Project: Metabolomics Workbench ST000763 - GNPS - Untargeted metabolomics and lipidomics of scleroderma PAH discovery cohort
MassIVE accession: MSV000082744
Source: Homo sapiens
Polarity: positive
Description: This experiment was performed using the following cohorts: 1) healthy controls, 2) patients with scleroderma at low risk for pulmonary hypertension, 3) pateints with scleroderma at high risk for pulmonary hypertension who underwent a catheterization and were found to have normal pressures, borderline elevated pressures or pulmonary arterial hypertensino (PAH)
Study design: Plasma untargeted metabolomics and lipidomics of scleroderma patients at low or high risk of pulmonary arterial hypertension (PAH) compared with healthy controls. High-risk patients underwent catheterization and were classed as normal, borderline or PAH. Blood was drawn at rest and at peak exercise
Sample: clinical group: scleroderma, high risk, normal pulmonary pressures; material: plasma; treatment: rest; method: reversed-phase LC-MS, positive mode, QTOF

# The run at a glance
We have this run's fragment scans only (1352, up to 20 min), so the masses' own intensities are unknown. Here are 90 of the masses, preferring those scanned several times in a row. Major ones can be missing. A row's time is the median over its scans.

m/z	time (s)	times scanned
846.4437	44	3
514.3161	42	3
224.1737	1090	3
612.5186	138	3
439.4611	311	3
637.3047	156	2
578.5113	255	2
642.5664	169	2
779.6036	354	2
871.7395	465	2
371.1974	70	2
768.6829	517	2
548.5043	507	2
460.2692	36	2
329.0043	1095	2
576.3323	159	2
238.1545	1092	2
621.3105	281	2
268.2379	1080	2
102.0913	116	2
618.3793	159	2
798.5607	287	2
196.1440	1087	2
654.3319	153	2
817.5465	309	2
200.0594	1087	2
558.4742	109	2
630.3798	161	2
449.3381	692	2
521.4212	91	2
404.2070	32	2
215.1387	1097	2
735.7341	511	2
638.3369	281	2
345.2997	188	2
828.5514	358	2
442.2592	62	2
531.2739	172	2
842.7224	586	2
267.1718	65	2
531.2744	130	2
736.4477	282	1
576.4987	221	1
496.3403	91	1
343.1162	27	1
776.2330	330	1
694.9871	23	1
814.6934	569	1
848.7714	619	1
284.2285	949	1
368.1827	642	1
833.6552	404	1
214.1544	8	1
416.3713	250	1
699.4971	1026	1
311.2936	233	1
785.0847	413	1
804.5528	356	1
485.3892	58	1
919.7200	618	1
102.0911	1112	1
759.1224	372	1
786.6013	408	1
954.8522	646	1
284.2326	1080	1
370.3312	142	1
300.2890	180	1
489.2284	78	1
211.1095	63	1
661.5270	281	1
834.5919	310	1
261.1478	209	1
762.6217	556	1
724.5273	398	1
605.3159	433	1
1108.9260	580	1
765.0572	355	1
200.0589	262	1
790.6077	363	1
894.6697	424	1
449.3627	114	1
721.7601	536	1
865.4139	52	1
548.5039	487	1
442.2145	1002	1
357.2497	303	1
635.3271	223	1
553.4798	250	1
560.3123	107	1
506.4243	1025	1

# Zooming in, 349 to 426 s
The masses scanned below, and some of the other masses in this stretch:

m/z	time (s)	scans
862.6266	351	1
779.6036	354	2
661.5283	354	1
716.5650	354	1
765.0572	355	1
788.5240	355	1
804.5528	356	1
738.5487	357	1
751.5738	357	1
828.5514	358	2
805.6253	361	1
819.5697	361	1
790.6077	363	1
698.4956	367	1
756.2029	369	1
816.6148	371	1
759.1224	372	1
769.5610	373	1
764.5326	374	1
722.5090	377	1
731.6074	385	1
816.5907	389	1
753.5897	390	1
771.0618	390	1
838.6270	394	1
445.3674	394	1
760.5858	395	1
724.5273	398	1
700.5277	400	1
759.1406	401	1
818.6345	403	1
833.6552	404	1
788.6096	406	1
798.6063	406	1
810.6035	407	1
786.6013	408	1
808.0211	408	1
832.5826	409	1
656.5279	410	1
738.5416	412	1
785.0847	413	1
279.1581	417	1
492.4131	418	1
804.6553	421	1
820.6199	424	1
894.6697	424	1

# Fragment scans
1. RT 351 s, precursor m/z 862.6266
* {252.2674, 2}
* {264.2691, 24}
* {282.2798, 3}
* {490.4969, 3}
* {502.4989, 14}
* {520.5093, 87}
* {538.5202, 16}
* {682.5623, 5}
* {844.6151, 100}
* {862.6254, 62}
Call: Mass differences fit H2O to 844.6151, C12H20O10 to 538.5202. Fragments: 844.6151 C46H86NO12+, 520.5093 C34H66NO2+, 264.2691 C18H34N+. A weak lead: Hex2Cer 34:1;O2, C46H87NO13, [M+H]+. (p = 0.67)

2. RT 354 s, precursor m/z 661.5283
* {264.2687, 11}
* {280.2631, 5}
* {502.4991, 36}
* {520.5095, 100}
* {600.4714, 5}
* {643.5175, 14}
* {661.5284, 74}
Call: Mass differences fit H2O to 643.5175, C2H8NO4P to 520.5095. Peaks explained: 643.5175 C36H72N2O5P+, 520.5095 C34H66NO2+, 502.4991 C34H64NO+, 264.2687 C18H34N+. Probably PE-Cer 34:1;O2, C36H73N2O6P, as [M+H]+. (p = 0.73)

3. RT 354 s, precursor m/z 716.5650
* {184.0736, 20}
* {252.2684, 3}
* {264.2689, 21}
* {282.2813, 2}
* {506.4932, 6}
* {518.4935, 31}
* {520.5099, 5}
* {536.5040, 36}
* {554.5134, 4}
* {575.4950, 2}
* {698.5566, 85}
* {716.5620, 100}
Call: Fragments: 698.5566 C40H76NO8+, 536.5040 C34H66NO3+, 520.5099 C34H66NO2+, 518.4935 C34H64NO2+, 506.4932 C33H64NO2+, 264.2689 C18H34N+. Ion C40H78NO9+; neutral C40H77NO9, RDBE 3; structure open.

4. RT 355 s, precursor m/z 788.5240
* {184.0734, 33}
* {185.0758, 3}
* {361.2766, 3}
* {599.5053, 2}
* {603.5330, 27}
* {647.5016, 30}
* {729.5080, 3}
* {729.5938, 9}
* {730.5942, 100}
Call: Ion formula probably C45H75NO8P+. This scan alone may not settle the call.

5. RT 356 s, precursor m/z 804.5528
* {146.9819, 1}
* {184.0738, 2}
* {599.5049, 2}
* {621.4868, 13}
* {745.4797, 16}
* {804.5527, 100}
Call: Mass differences fit C3H9N to 745.4797. Assigned product ions: 745.4797 C41H71NaO8P+, 146.9819 C2H5NaO4P+. C44H80NNaO8P+; most likely C44H80NO8P as [M+Na]+. No structure assigned. (p = 0.74) Class: Glycerophospholipids.

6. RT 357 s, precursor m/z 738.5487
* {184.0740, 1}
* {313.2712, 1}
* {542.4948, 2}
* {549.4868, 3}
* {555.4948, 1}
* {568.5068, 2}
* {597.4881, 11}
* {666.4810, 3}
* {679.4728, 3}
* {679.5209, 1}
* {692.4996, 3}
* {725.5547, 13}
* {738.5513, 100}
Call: Mass differences fit C3H9N to 679.4728. Ion formula C40H77NNaO9+; adduct and structure open. (p = 0.96) Class: Sphingolipids. This ion alone may not settle the call.

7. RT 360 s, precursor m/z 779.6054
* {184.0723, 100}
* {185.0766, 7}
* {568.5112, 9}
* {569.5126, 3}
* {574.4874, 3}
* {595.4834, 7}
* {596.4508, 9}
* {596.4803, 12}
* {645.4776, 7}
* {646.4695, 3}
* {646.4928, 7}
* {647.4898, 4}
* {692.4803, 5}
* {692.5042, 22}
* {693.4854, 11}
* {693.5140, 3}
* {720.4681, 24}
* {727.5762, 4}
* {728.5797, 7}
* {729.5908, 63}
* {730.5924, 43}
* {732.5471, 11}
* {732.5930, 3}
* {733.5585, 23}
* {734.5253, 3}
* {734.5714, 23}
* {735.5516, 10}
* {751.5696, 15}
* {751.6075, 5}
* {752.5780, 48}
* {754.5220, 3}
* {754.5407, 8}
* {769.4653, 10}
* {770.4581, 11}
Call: Peaks explained: 733.5585 C44H78O6P+, 729.5908 C41H82N2O6P+, 692.5042 C40H71NO6P+. Ion formula probably C45H84N2O6P+.

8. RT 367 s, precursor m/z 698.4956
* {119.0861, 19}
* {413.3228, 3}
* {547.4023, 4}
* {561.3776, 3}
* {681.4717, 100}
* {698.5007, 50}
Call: Mass differences fit NH3 to 681.4717. Assigned ions: 681.4717 C42H65O7+, 547.4023 C33H55O6+, 119.0861 C9H11+. Ion formula probably C42H68NO7+. (p = 0.58).
Chance of each structure for C42H64O7 [M+NH4]+: CCCCCCCCCCCCCCCCCC(=O)OCC(O)C1OC(c2ccc(C)c(C)c2)OC2COC(c3ccc(C)c(C)c3)OC21: 0.14 | not listed: 0.86

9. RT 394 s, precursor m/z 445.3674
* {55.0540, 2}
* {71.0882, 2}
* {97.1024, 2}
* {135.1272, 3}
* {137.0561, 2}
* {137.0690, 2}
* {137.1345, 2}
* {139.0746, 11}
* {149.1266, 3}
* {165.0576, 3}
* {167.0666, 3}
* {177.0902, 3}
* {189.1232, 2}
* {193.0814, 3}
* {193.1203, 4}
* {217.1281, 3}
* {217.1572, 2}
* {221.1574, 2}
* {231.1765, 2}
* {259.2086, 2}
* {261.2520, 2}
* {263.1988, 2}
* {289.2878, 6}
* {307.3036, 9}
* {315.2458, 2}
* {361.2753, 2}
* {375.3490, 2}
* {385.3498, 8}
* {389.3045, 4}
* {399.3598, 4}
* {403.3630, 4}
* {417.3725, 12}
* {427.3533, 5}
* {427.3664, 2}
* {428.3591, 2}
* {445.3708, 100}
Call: Mass differences fit CO to 417.3725, C4H8 to 389.3045. Fragment formulas: 417.3725 C28H49O2+, 289.2878 C21H37+, 139.0746 C8H11O2+. Ion formula probably C29H49O3+.

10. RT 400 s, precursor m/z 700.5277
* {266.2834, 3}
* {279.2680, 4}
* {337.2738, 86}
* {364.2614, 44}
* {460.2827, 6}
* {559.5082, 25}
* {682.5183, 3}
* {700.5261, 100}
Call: Mass differences fit C2H8NO4P to 559.5082. Assigned ions: 559.5082 C37H67O3+, 460.2827 C23H43NO6P+, 364.2614 C18H39NO4P+, 337.2738 C21H37O3+, 279.2680 C19H35O+. A weak lead: PE O-34:3, C39H74NO7P, [M+H]+. (p = 0.58)

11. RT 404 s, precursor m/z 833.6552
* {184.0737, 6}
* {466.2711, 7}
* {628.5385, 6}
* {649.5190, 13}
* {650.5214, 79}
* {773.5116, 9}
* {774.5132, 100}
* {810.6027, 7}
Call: Ion formula probably C49H90N2O6P+. This scan alone may not settle the call.

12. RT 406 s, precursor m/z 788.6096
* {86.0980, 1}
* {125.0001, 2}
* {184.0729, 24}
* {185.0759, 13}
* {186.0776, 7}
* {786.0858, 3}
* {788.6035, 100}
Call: Ion formula C44H85NO8P+; adduct and structure open. (p = 0.97) Class: Glycerophospholipids. The selected precursor is its M+2 isotope peak.

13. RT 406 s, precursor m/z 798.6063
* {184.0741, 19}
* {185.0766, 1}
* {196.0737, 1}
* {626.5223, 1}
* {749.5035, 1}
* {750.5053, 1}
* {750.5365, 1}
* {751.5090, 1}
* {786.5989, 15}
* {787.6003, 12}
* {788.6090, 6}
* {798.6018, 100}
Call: Fragment formulas: 196.0737 C6H15NO4P+, 184.0741 C5H15NO4P+. C45H85NO8P+; most likely C45H84NO8P as [M+H]+. No structure assigned. (p = 0.96) Class: Glycerophospholipids.

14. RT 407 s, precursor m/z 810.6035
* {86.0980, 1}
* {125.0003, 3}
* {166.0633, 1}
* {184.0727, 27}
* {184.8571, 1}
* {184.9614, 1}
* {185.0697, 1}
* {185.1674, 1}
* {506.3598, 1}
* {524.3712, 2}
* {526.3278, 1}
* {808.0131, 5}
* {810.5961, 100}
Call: Peaks explained: 524.3712 C26H55NO7P+, 184.0727 C5H15NO4P+, 125.0003 C2H6O4P+. PC 38:4, C46H84NO8P, [M+H]+; phosphatidylcholine by its class-specific fragments.

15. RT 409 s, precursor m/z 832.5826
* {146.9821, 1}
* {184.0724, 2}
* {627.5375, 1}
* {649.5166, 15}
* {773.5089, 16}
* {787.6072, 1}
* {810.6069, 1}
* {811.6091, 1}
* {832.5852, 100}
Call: Comes out with scan 14, and the two masses fit one molecule, C46H84NO8P, as [M+H]+ there and [M+Na]+ here. That would make the ion C46H84NNaO8P+.

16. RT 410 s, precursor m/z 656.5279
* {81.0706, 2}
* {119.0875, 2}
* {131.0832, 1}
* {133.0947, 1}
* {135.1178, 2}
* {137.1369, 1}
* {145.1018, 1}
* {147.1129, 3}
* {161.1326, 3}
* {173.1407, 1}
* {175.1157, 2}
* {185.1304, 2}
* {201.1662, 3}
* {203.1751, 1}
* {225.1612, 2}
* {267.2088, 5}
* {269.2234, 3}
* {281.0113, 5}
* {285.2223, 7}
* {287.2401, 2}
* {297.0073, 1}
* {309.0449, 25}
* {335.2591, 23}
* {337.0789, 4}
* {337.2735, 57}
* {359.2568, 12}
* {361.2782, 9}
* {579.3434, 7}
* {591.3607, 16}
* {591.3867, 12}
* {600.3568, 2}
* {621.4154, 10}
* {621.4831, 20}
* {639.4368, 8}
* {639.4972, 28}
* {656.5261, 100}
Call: Fragment formulas: 639.4972 C41H67O5+, 337.2735 C21H37O3+. [M+NH4]+ of DG 38:7, C41H66O5 (rule-based lipid annotation).

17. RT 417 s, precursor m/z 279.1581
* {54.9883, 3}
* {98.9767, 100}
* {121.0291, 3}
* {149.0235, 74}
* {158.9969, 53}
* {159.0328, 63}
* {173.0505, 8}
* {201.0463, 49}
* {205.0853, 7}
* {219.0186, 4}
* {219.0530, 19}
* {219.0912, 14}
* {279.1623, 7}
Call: Reads as calcium adduct ion (CaC10H27N2O4+). (p = 0.73)

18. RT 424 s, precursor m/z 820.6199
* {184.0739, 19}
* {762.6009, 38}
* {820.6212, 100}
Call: Ion formula probably C48H87NO7P+. This scan alone may not settle the call.

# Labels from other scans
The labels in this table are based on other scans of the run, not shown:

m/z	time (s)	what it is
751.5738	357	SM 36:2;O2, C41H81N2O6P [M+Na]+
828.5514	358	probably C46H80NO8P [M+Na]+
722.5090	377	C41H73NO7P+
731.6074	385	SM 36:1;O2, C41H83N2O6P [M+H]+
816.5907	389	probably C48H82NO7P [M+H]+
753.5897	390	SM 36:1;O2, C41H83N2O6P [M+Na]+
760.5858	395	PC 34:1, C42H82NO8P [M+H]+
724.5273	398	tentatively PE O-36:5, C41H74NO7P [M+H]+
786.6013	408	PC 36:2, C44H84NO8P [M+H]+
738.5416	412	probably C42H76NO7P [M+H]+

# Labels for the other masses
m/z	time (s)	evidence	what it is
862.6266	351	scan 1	tentatively Hex2Cer 34:1;O2, C46H87NO13 [M+H]+
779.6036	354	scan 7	tentatively C45H84N2O6P+
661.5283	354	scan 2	likely PE-Cer 34:1;O2, C36H73N2O6P [M+H]+
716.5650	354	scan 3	C40H78NO9+
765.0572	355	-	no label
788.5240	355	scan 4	tentatively C45H75NO8P+
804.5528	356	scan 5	probably C44H80NO8P [M+Na]+
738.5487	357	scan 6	probably C40H77NNaO9+
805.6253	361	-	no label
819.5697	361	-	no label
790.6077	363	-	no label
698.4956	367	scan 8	tentatively C42H68NO7+
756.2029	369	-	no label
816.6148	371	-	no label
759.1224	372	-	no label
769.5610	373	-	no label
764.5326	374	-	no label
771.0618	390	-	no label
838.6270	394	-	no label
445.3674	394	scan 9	tentatively C29H49O3+
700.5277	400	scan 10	tentatively PE O-34:3, C39H74NO7P [M+H]+
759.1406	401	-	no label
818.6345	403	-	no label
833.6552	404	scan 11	tentatively C49H90N2O6P+
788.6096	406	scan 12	perhaps an isotope peak of C44H85NO8P+
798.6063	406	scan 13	probably C45H84NO8P [M+H]+
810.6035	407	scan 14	PC 38:4, C46H84NO8P [M+H]+
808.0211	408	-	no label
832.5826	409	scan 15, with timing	probably [M+Na]+ of the molecule that gives 810.6035 (PC 38:4)
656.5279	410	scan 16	DG 38:7, C41H66O5 [M+NH4]+
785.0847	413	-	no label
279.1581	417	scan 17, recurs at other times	probably a calcium adduct ion (perhaps background, or a peak's tail)
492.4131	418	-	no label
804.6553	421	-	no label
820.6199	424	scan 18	tentatively C48H87NO7P+
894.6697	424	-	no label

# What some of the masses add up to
- At 407 s, 2 masses probably come from one molecule, PC 38:4 (C46H84NO8P): 810.6035 [M+H]+ and 832.5826 [M+Na]+.